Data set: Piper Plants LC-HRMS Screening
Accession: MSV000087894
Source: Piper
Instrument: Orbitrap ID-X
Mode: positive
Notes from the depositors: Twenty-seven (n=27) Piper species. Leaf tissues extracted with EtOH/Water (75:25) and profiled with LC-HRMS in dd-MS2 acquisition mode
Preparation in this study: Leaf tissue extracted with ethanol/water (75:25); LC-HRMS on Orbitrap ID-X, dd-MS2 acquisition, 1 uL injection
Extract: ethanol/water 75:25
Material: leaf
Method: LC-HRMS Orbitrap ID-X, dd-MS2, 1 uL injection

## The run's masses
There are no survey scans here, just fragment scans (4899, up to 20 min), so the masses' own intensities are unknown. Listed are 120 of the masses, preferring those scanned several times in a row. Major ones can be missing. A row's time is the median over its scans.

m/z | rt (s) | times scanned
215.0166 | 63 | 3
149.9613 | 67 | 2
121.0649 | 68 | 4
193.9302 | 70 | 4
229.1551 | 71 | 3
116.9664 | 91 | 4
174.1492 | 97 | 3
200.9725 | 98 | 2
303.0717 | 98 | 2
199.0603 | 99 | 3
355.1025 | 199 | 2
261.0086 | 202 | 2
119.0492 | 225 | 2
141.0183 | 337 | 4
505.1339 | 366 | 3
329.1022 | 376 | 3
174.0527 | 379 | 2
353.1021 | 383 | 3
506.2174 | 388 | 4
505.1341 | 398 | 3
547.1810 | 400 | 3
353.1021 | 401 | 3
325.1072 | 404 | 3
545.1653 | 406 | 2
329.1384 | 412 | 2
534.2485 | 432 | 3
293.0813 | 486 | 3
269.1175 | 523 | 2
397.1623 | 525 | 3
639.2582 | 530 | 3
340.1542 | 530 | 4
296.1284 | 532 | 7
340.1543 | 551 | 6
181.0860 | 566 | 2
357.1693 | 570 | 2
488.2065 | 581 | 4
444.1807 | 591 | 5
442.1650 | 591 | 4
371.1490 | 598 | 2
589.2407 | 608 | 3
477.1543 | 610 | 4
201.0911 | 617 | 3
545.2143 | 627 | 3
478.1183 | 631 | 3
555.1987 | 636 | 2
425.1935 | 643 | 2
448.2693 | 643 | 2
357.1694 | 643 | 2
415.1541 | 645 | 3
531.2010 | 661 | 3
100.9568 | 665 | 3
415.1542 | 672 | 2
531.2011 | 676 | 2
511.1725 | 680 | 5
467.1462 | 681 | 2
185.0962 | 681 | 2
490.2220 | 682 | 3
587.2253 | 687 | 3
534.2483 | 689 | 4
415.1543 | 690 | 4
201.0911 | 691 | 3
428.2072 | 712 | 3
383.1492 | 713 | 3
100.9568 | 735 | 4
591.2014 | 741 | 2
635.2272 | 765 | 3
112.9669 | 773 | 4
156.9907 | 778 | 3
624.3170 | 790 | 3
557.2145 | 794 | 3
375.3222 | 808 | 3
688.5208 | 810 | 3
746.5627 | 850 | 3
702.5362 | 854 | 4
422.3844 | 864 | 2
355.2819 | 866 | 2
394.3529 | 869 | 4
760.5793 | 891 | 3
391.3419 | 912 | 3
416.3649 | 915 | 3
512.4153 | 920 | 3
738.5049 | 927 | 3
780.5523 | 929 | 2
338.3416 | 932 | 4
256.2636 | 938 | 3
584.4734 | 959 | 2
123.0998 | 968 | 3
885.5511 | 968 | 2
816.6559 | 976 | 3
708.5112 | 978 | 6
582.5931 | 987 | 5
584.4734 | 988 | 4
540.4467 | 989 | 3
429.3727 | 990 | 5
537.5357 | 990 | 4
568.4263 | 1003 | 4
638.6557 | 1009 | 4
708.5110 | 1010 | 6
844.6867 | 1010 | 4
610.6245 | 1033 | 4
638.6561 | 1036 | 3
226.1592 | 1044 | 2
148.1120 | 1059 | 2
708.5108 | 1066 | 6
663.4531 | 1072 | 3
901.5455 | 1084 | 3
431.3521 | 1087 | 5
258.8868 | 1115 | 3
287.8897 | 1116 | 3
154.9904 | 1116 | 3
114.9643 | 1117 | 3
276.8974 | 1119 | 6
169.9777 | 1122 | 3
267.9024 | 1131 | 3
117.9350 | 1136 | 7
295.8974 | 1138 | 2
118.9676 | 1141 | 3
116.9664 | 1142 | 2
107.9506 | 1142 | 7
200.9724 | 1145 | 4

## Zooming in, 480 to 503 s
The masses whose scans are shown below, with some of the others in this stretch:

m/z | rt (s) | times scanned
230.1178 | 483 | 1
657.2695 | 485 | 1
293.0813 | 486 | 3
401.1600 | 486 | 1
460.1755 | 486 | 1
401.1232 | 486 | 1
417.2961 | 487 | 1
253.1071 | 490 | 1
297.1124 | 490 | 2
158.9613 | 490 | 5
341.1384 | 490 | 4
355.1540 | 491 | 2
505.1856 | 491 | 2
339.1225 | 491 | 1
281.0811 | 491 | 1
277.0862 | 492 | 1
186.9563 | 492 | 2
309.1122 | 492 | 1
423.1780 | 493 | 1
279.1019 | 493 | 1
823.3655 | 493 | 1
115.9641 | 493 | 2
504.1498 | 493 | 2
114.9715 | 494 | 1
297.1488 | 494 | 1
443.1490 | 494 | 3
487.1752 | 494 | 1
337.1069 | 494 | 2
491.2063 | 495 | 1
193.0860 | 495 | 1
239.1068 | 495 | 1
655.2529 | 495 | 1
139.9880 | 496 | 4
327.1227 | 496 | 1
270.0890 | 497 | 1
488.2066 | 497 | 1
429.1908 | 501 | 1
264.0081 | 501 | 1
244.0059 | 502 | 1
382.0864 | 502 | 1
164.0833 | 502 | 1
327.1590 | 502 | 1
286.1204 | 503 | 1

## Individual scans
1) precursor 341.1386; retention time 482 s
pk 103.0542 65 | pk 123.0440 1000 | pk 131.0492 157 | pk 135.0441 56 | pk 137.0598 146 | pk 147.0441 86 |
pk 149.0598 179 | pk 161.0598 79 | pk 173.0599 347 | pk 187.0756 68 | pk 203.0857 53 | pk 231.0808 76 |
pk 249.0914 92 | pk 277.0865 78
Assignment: Composition C20H21O5+; not identified further. Estimated probability 0.93.
Annotated peaks:
  m/z 103.0542 C8H7+
  m/z 123.0440 C7H7O2+
  m/z 131.0492 C9H7O+
  m/z 135.0441 C8H7O2+
  m/z 137.0598 C8H9O2+
  m/z 147.0441 C9H7O2+
  m/z 149.0598 C9H9O2+
  m/z 161.0598 C10H9O2+
  m/z 173.0599 C11H9O2+
  m/z 187.0756 C12H11O2+
  m/z 203.0857 C16H11+
  m/z 231.0808 C17H11O+
  m/z 249.0914 C17H13O2+ (C3H8O3 lost)
  m/z 277.0865 C18H13O3+

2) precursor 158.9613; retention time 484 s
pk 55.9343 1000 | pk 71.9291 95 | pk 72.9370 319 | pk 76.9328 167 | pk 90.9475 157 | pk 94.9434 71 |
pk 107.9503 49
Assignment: Likely inorganic or metal-containing ion. Estimated probability 0.80.

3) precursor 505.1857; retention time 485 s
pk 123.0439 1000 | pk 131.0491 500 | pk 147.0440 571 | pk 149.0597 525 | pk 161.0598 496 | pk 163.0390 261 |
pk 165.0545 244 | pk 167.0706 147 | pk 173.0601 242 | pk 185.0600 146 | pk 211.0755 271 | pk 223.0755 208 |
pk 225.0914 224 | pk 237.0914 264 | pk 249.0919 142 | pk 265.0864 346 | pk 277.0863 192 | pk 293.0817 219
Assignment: Best ion formula, uncertain: C29H29O8+. Estimated probability 0.56.
Annotated peaks:
  m/z 123.0439 C7H7O2+
  m/z 131.0491 C9H7O+
  m/z 147.0440 C9H7O2+
  m/z 149.0597 C9H9O2+
  m/z 161.0598 C10H9O2+
  m/z 163.0390 C9H7O3+
  m/z 165.0545 C9H9O3+
  m/z 167.0706 C9H11O3+
  m/z 173.0601 C11H9O2+
  m/z 185.0600 C12H9O2+
  m/z 211.0755 C14H11O2+
  m/z 223.0755 C15H11O2+
  m/z 225.0914 C15H13O2+
  m/z 237.0914 C16H13O2+
  m/z 265.0864 C17H13O3+
  m/z 277.0863 C18H13O3+

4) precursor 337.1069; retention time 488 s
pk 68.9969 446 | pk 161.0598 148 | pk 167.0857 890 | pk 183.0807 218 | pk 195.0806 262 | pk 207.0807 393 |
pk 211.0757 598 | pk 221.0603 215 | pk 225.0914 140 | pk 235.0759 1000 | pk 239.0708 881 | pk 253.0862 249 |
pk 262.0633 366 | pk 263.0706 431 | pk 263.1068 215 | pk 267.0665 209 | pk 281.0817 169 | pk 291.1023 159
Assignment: Likely formula C20H16O5 ([M+H]+, ion C20H17O5+). Estimated probability 0.82.
Annotated peaks:
  m/z 68.9969 C3HO2+
  m/z 161.0598 C10H9O2+
  m/z 167.0857 C13H11+
  m/z 183.0807 C13H11O+
  m/z 195.0806 C14H11O+
  m/z 207.0807 C15H11O+
  m/z 211.0757 C14H11O2+
  m/z 221.0603 C15H9O2+
  m/z 225.0914 C15H13O2+
  m/z 235.0759 C16H11O2+
  m/z 239.0708 C15H11O3+ (C5H6O2 lost)
  m/z 253.0862 C16H13O3+ (C4H4O2 lost)
  m/z 263.0706 C17H11O3+ (C3H6O2 lost)
  m/z 263.1068 C18H15O2+ (C2H2O3 lost)
  m/z 291.1023 C19H15O3+ (CH2O2 lost)

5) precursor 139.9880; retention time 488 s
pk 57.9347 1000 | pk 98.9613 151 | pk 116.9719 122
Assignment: Likely inorganic or metal-containing ion. Estimated probability 0.80.

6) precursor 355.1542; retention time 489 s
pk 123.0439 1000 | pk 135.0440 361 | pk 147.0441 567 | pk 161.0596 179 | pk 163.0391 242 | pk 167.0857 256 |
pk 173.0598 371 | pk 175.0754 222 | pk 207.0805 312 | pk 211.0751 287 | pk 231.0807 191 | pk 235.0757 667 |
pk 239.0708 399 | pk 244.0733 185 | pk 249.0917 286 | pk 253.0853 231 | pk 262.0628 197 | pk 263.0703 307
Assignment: Best ion formula, uncertain: C21H23O5+. Estimated probability 0.86.
Annotated peaks:
  m/z 123.0439 C7H7O2+
  m/z 135.0440 C8H7O2+
  m/z 147.0441 C9H7O2+
  m/z 161.0596 C10H9O2+
  m/z 163.0391 C9H7O3+
  m/z 167.0857 C13H11+
  m/z 173.0598 C11H9O2+
  m/z 175.0754 C11H11O2+
  m/z 207.0805 C15H11O+
  m/z 211.0751 C14H11O2+
  m/z 235.0757 C16H11O2+
  m/z 239.0708 C15H11O3+
  m/z 244.0733 C14H12O4+•
  m/z 249.0917 C17H13O2+
  m/z 253.0853 C16H13O3+

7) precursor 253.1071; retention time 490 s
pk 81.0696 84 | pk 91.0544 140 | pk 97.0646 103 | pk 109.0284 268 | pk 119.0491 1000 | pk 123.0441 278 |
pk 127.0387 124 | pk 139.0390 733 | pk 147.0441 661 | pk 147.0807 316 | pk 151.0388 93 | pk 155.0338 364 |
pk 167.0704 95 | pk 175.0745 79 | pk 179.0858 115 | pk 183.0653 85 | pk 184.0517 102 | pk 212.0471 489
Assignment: Composition C13H17O5+; not identified further. Estimated probability 1.00.
Annotated peaks:
  m/z 81.0696 C6H9+
  m/z 91.0544 C7H7+
  m/z 97.0646 C6H9O+
  m/z 109.0284 C6H5O2+
  m/z 119.0491 C8H7O+
  m/z 123.0441 C7H7O2+
  m/z 127.0387 C6H7O3+
  m/z 139.0390 C7H7O3+
  m/z 147.0441 C9H7O2+
  m/z 147.0807 C10H11O+
  m/z 151.0388 C8H7O3+
  m/z 155.0338 C7H7O4+ (C6H10O lost)
  m/z 167.0704 C9H11O3+ (C4H6O2 lost)
  m/z 175.0745 C11H11O2+ (C2H6O3 lost)
  m/z 183.0653 C9H11O4+ (C4H6O lost)
  m/z 184.0517 C12H8O2+•

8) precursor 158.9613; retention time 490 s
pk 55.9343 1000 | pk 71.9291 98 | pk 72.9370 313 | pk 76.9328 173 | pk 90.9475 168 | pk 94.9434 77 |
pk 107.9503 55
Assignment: Likely salt cluster ion. Estimated probability 0.80.

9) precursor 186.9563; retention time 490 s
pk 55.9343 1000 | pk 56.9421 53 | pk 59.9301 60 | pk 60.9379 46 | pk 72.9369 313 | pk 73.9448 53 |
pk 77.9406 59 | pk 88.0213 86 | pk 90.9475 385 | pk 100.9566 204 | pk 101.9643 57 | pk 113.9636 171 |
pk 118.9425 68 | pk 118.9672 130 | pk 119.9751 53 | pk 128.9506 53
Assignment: Likely inorganic or metal-containing ion. Estimated probability 0.80.

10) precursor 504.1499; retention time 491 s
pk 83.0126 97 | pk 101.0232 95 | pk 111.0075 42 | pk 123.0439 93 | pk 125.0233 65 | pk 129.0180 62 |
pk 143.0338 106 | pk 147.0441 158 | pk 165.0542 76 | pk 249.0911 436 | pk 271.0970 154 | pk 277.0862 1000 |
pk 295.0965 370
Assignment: Tentative formulas, best first: C24H26NO11+ 0.88. The first would be C24H22O11 as [M+NH4]+. If C24H26NO11+: assigned product ions: 295.0965 C18H15O4+, 277.0862 C18H13O3+, 271.0970 C16H15O4+, 249.0911 C17H13O2+, 165.0542 C9H9O3+, 147.0441 C9H7O2+, 143.0338 C6H7O4+, 129.0180 C5H5O4+, 125.0233 C6H5O3+, 123.0439 C7H7O2+, 111.0075 C5H3O3+, 101.0232 C4H5O3+, 83.0126 C4H3O2+.

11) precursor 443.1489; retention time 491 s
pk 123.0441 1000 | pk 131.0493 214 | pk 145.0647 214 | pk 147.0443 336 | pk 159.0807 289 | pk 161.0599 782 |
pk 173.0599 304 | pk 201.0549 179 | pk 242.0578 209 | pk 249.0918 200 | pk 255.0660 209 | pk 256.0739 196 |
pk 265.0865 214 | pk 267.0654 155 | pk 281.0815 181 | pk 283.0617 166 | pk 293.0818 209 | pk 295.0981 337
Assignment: [M+H]+ of C27H22O6; a weak lead is Mulberrofuran H, CC12C=C(c3c(O)cc(-c4cc5ccc(O)cc5o4)cc3O)CC(C1)c1ccc(O)cc1O2 or something close to it. Estimated probability 0.50.
Annotated peaks:
  m/z 123.0441 C7H7O2+
  m/z 131.0493 C9H7O+
  m/z 145.0647 C10H9O+
  m/z 147.0443 C9H7O2+
  m/z 159.0807 C11H11O+
  m/z 161.0599 C10H9O2+
  m/z 173.0599 C11H9O2+
  m/z 201.0549 C12H9O3+
  m/z 242.0578 C14H10O4+•
  m/z 265.0865 C17H13O3+
  m/z 267.0654 C16H11O4+
  m/z 281.0815 C17H13O4+
Ranked candidates for C27H22O6 [M+H]+:
  Mulberrofuran H, CC12C=C(c3c(O)cc(-c4cc5ccc(O)cc5o4)cc3O)CC(C1)c1ccc(O)cc1O2 0.15
  none of these 0.85

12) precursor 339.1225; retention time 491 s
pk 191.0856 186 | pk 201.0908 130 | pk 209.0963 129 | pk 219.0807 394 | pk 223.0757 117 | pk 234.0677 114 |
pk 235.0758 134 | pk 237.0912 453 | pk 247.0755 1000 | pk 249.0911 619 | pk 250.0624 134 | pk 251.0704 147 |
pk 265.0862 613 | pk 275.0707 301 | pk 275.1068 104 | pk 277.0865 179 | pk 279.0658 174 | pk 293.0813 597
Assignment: Composition C20H19O5+; not identified further. Estimated probability 1.00.
Annotated peaks:
  m/z 191.0856 C15H11+
  m/z 201.0908 C13H13O2+
  m/z 209.0963 C15H13O+
  m/z 219.0807 C16H11O+
  m/z 223.0757 C15H11O2+
  m/z 234.0677 C16H10O2+•
  m/z 235.0758 C16H11O2+
  m/z 237.0912 C16H13O2+
  m/z 247.0755 C17H11O2+ (C3H8O3 lost)
  m/z 249.0911 C17H13O2+ (C3H6O3 lost)
  m/z 250.0624 C16H10O3+•
  m/z 251.0704 C16H11O3+ (C4H8O2 lost)
  m/z 265.0862 C17H13O3+ (C3H6O2 lost)
  m/z 275.0707 C18H11O3+
  m/z 275.1068 C19H15O2+ (CH2O2 + H2O lost)
  m/z 277.0865 C18H13O3+ (C2H6O2 lost)
  m/z 279.0658 C17H11O4+ (C3H8O lost)
  m/z 293.0813 C18H13O4+ (C2H6O lost)

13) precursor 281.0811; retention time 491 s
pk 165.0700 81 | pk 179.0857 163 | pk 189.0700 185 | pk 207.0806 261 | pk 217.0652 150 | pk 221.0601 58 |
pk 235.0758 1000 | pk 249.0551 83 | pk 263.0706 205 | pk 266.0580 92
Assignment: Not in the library, but it fragments like Fluostatin C (CC12OC1C(O)c1c(cc(O)c3c1C(=O)c1cccc(O)c1-3)C2=O) offset by -43.9898 = -CO2. Ion C17H13O4+, neutral C17H12O4. Treat the relationship as a lead only.
Annotated peaks:
  m/z 179.0857 C14H11+
  m/z 189.0700 C15H9+ (C2H4O4 lost)
  m/z 207.0806 C15H11O+ (C2H2O3 lost)
  m/z 217.0652 C16H9O+ (CH2O2 + H2O lost)
  m/z 221.0601 C15H9O2+ (C2H4O2 lost)
  m/z 235.0758 C16H11O2+ (CH2O2 lost)
  m/z 263.0706 C17H11O3+ (H2O lost)

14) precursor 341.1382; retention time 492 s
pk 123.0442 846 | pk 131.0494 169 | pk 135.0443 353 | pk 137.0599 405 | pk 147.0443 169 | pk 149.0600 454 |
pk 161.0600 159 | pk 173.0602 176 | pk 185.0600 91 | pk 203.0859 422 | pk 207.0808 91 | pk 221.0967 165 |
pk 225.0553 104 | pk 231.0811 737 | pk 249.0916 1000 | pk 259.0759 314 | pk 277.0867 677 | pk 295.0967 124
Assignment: Composition C20H21O5+; not identified further. Estimated probability 0.93.
Annotated peaks:
  m/z 123.0442 C7H7O2+
  m/z 131.0494 C9H7O+
  m/z 135.0443 C8H7O2+
  m/z 137.0599 C8H9O2+
  m/z 147.0443 C9H7O2+
  m/z 149.0600 C9H9O2+
  m/z 161.0600 C10H9O2+
  m/z 173.0602 C11H9O2+
  m/z 185.0600 C12H9O2+
  m/z 203.0859 C16H11+
  m/z 207.0808 C15H11O+
  m/z 221.0967 C16H13O+
  m/z 225.0553 C14H9O3+
  m/z 231.0811 C17H11O+
  m/z 249.0916 C17H13O2+ (C3H8O3 lost)
  m/z 259.0759 C18H11O2+
  m/z 295.0967 C18H15O4+ (C2H6O lost)

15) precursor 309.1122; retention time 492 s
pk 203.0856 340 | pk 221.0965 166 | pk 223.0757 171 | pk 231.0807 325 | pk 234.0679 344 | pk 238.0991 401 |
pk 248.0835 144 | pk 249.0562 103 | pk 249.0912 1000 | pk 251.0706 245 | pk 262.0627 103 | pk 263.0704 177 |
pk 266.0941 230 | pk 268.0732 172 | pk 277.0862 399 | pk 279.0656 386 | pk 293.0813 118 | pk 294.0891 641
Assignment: Composition C19H17O4+; not identified further. Estimated probability 1.00.
Annotated peaks:
  m/z 203.0856 C16H11+
  m/z 221.0965 C16H13O+ (C3H4O3 lost)
  m/z 223.0757 C15H11O2+ (C4H6O2 lost)
  m/z 231.0807 C17H11O+ (C2H6O3 lost)
  m/z 234.0679 C16H10O2+•
  m/z 238.0991 C16H14O2+•
  m/z 248.0835 C17H12O2+•
  m/z 249.0912 C17H13O2+ (C2H4O2 lost)
  m/z 251.0706 C16H11O3+ (C3H6O lost)
  m/z 262.0627 C17H10O3+•
  m/z 263.0704 C17H11O3+ (C2H6O lost)
  m/z 266.0941 C17H14O3+•
  m/z 268.0732 C16H12O4+•
  m/z 277.0862 C18H13O3+ (CH4O lost)
  m/z 279.0656 C17H11O4+ (C2H6 lost)
  m/z 293.0813 C18H13O4+ (CH4 lost)
  m/z 294.0891 C18H14O4+•

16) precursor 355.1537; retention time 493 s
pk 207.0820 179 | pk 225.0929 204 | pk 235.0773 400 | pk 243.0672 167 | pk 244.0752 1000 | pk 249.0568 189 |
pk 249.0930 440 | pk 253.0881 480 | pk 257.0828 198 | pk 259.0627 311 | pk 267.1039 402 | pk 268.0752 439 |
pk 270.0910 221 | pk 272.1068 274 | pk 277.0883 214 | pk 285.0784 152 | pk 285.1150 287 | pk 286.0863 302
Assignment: Best ion formula, uncertain: C21H23O5+. A better scan would help confirm this.

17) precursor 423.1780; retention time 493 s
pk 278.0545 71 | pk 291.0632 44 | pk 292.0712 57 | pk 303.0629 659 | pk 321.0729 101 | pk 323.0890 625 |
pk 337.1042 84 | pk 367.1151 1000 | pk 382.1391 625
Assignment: Best ion formula, uncertain: C23H28NaO6+. This ion alone may not settle the call. Estimated probability 0.67.
Annotated peaks:
  m/z 291.0632 C16H12NaO4+
  m/z 321.0729 C17H14NaO5+
  m/z 323.0890 C17H16NaO5+
  m/z 337.1042 C18H18NaO5+ (C5H10O lost)
  m/z 367.1151 C19H20NaO6+ (C4H8 lost)
  m/z 382.1391 C20H23NaO6+•

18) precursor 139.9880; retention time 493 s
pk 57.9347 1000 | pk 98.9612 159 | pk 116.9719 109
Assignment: Likely inorganic or metal-containing ion. Estimated probability 0.80.

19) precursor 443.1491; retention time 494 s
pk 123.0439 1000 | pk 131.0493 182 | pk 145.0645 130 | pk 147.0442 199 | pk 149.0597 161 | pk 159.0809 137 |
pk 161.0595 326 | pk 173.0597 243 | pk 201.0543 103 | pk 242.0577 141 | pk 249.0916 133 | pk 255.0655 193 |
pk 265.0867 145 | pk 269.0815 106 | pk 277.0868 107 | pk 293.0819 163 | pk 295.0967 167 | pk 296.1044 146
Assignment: [M+H]+ of C27H22O6; best candidate, uncertain: Mulberrofuran H, CC12C=C(c3c(O)cc(-c4cc5ccc(O)cc5o4)cc3O)CC(C1)c1ccc(O)cc1O2. Estimated probability 0.50.
Annotated peaks:
  m/z 123.0439 C7H7O2+
  m/z 131.0493 C9H7O+
  m/z 145.0645 C10H9O+
  m/z 147.0442 C9H7O2+
  m/z 149.0597 C9H9O2+
  m/z 159.0809 C11H11O+
  m/z 161.0595 C10H9O2+
  m/z 173.0597 C11H9O2+
  m/z 201.0543 C12H9O3+
  m/z 242.0577 C14H10O4+•
  m/z 249.0916 C17H13O2+
  m/z 255.0655 C15H11O4+
  m/z 269.0815 C16H13O4+
  m/z 295.0967 C18H15O4+
  m/z 296.1044 C18H16O4+•
Ranked candidates for C27H22O6 [M+H]+:
  Mulberrofuran H, CC12C=C(c3c(O)cc(-c4cc5ccc(O)cc5o4)cc3O)CC(C1)c1ccc(O)cc1O2 0.50
  none of these 0.50

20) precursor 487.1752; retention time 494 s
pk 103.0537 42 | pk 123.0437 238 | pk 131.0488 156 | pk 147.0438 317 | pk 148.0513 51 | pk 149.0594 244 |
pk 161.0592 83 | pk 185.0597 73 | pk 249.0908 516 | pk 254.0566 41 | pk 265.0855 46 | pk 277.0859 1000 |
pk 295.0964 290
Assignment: Tentative formulas, best first: C29H27O7+ 0.90. If C29H27O7+: assigned product ions: 295.0964 C18H15O4+, 277.0859 C18H13O3+, 265.0855 C17H13O3+, 249.0908 C17H13O2+, 185.0597 C12H9O2+, 161.0592 C10H9O2+, 149.0594 C9H9O2+, 147.0438 C9H7O2+, 131.0488 C9H7O+, 123.0437 C7H7O2+, 103.0537 C8H7+.

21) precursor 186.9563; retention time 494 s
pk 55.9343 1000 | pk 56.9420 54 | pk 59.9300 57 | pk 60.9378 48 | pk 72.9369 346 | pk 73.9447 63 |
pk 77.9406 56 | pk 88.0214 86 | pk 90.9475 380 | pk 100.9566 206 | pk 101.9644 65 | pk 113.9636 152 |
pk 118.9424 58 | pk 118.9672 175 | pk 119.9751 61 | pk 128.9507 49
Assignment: Likely inorganic or metal-containing ion. Estimated probability 0.80.

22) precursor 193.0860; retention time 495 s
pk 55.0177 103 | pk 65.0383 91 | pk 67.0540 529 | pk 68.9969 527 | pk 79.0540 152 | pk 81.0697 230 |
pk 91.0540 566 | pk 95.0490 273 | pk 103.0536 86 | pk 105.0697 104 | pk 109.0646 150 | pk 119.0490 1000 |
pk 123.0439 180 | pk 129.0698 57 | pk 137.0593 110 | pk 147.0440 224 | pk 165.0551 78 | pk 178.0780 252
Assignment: Composition C11H13O3+; not identified further. Estimated probability 1.00.
Annotated peaks:
  m/z 55.0177 C3H3O+
  m/z 65.0383 C5H5+
  m/z 67.0540 C5H7+
  m/z 68.9969 C3HO2+
  m/z 79.0540 C6H7+
  m/z 81.0697 C6H9+
  m/z 91.0540 C7H7+
  m/z 95.0490 C6H7O+ (C5H6O2 lost)
  m/z 103.0536 C8H7+ (C3H6O3 lost)
  m/z 105.0697 C8H9+ (C3H4O3 lost)
  m/z 109.0646 C7H9O+ (C4H4O2 lost)
  m/z 119.0490 C8H7O+ (C3H6O2 lost)
  m/z 123.0439 C7H7O2+ (C4H6O lost)
  m/z 129.0698 C10H9+ (CH2O2 + H2O lost)
  m/z 137.0593 C8H9O2+ (C3H4O lost)
  m/z 147.0440 C9H7O2+ (C2H6O lost)
  m/z 165.0551 C9H9O3+ (C2H4 lost)

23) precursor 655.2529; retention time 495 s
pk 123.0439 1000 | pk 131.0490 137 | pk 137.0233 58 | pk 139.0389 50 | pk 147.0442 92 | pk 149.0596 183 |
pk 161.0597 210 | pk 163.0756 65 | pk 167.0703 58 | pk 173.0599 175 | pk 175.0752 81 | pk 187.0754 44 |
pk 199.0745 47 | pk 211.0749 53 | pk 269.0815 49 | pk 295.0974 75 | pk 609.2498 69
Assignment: Fragments with one fitting formula: 167.0703 C9H11O3+, 123.0439 C7H7O2+. Tentative formulas, best first: C38H39O10+ 0.44.

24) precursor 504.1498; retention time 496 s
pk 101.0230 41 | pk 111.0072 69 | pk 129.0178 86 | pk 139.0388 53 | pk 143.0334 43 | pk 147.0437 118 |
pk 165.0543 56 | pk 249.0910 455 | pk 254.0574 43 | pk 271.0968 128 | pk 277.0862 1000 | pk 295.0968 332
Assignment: Tentative formulas, best first: C24H26NO11+ 0.83. If C24H26NO11+: assigned product ions: 295.0968 C18H15O4+, 277.0862 C18H13O3+, 271.0968 C16H15O4+, 249.0910 C17H13O2+, 165.0543 C9H9O3+, 147.0437 C9H7O2+, 143.0334 C6H7O4+, 139.0388 C7H7O3+, 129.0178 C5H5O4+, 111.0072 C5H3O3+, 101.0230 C4H5O3+.

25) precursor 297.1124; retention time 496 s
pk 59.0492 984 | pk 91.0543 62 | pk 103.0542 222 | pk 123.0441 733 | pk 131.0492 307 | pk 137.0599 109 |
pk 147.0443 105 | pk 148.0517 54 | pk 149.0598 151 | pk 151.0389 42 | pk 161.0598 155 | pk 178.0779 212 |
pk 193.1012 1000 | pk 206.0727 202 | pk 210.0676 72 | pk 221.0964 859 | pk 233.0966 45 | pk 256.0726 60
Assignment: Composition C18H17O4+; not identified further. Estimated probability 0.98.
Annotated peaks:
  m/z 59.0492 C3H7O+
  m/z 91.0543 C7H7+
  m/z 103.0542 C8H7+
  m/z 123.0441 C7H7O2+
  m/z 131.0492 C9H7O+
  m/z 137.0599 C8H9O2+
  m/z 147.0443 C9H7O2+
  m/z 149.0598 C9H9O2+
  m/z 151.0389 C8H7O3+
  m/z 161.0598 C10H9O2+
  m/z 178.0779 C14H10+•
  m/z 193.1012 C15H13+
  m/z 206.0727 C15H10O+•
  m/z 221.0964 C16H13O+ (C2H4O3 lost)
  m/z 233.0966 C17H13O+ (CH2O2 + H2O lost)

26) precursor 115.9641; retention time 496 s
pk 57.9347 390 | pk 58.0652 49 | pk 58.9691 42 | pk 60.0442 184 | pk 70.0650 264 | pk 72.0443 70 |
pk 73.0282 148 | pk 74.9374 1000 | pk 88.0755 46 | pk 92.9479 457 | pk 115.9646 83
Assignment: Reads as nickel adduct ion (NiC2H4NO+). Estimated probability 0.86.

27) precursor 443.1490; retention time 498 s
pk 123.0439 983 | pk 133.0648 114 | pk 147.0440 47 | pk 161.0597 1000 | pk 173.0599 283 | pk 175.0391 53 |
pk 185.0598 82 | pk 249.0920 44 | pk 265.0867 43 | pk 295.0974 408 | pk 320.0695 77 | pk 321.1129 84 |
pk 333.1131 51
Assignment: Likely formula C27H22O6 ([M+H]+, ion C27H23O6+). Estimated probability 0.78.
Annotated peaks:
  m/z 123.0439 C7H7O2+
  m/z 133.0648 C9H9O+
  m/z 147.0440 C9H7O2+
  m/z 161.0597 C10H9O2+
  m/z 173.0599 C11H9O2+
  m/z 175.0391 C10H7O3+
  m/z 185.0598 C12H9O2+
  m/z 321.1129 C20H17O4+

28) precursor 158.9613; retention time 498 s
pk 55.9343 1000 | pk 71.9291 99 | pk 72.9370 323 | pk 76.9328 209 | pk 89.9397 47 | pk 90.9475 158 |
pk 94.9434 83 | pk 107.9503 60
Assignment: Likely salt cluster ion. Estimated probability 0.80.

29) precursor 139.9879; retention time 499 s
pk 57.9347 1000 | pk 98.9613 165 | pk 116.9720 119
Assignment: Likely inorganic or metal-containing ion. Estimated probability 0.80.

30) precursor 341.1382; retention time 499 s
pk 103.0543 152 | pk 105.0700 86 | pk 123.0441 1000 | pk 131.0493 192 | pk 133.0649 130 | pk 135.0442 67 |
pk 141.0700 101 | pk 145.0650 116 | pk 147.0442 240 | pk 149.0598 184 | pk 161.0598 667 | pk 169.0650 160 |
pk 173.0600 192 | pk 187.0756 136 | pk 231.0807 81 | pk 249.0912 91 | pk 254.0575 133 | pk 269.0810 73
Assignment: Composition C20H21O5+; not identified further. Estimated probability 0.93.
Annotated peaks:
  m/z 103.0543 C8H7+
  m/z 105.0700 C8H9+
  m/z 123.0441 C7H7O2+
  m/z 131.0493 C9H7O+
  m/z 133.0649 C9H9O+
  m/z 135.0442 C8H7O2+
  m/z 141.0700 C11H9+
  m/z 145.0650 C10H9O+
  m/z 147.0442 C9H7O2+
  m/z 149.0598 C9H9O2+
  m/z 161.0598 C10H9O2+
  m/z 169.0650 C12H9O+
  m/z 173.0600 C11H9O2+
  m/z 187.0756 C12H11O2+
  m/z 231.0807 C17H11O+
  m/z 249.0912 C17H13O2+ (C3H8O3 lost)
  m/z 254.0575 C15H10O4+•
  m/z 269.0810 C16H13O4+ (C4H8O lost)

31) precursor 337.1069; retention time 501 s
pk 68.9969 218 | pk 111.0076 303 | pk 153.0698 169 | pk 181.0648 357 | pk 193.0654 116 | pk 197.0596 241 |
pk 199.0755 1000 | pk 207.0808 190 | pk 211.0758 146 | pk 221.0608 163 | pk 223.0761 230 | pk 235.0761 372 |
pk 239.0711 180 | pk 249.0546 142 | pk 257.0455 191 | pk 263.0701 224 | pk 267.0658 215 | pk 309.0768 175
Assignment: Best ion formula, uncertain: C20H17O5+. Estimated probability 0.84.
Annotated peaks:
  m/z 68.9969 C3HO2+
  m/z 111.0076 C5H3O3+
  m/z 153.0698 C12H9+
  m/z 181.0648 C13H9O+
  m/z 193.0654 C14H9O+
  m/z 197.0596 C13H9O2+
  m/z 199.0755 C13H11O2+
  m/z 207.0808 C15H11O+
  m/z 211.0758 C14H11O2+
  m/z 235.0761 C16H11O2+
  m/z 249.0546 C16H9O3+ (C4H8O2 lost)
  m/z 263.0701 C17H11O3+ (C3H6O2 lost)
  m/z 267.0658 C16H11O4+ (C4H6O lost)
Ranked candidates for C20H16O5 [M+H]+:
  CCOC(=O)C1C2C#Cc3cc4oc(=O)c(C=O)cc4cc3CCC21 0.14
  Erylatissin B, CC1(C)C=Cc2cc(-c3coc4cc(O)ccc4c3=O)cc(O)c2O1 0.04
  CCOc1cccc2cc(-c3cc(=O)oc4cc(C)c(O)cc34)oc12 0.03
  none of these 0.79

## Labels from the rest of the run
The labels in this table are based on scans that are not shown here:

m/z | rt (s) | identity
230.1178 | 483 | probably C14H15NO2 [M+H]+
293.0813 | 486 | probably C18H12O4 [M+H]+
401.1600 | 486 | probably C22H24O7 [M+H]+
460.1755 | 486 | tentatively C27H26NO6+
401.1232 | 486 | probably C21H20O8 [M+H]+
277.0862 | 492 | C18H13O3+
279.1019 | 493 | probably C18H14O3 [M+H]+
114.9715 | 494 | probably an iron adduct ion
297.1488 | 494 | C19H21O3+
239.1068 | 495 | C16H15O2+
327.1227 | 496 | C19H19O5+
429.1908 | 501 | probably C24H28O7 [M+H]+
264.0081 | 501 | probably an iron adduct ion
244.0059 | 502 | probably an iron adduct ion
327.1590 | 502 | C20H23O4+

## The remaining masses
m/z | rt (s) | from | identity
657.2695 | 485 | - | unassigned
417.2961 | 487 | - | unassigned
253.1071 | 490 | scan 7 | C13H17O5+
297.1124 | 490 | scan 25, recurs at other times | C18H17O4+ (perhaps background, or a peak's tail)
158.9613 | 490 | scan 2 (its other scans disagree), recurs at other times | probably an inorganic or metal-containing ion (perhaps background, or a peak's tail)
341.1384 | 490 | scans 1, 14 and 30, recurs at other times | C20H21O5+ (perhaps background, or a peak's tail)
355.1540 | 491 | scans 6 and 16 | tentatively C21H23O5+
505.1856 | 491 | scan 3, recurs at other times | tentatively C29H29O8+ (perhaps background, or a peak's tail)
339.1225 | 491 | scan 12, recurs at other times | C20H19O5+ (perhaps background, or a peak's tail)
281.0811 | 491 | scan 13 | C17H13O4+
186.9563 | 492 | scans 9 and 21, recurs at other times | probably an inorganic or metal-containing ion (perhaps background, or a peak's tail)
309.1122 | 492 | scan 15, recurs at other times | C19H17O4+ (perhaps background, or a peak's tail)
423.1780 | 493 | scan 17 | tentatively C23H28NaO6+
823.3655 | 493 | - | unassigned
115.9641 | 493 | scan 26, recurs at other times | probably a nickel adduct ion (perhaps background, or a peak's tail)
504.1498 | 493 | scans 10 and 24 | unassigned
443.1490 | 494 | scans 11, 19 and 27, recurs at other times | tentatively Mulberrofuran H or an isomer, C27H22O6 [M+H]+ (perhaps background, or a peak's tail)
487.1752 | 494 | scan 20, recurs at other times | unassigned (perhaps background, or a peak's tail)
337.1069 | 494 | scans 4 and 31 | probably C20H16O5 [M+H]+
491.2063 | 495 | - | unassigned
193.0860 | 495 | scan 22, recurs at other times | C11H13O3+ (perhaps background, or a peak's tail)
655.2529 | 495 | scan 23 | unassigned
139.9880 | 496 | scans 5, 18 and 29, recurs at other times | probably an inorganic or metal-containing ion (perhaps background, or a peak's tail)
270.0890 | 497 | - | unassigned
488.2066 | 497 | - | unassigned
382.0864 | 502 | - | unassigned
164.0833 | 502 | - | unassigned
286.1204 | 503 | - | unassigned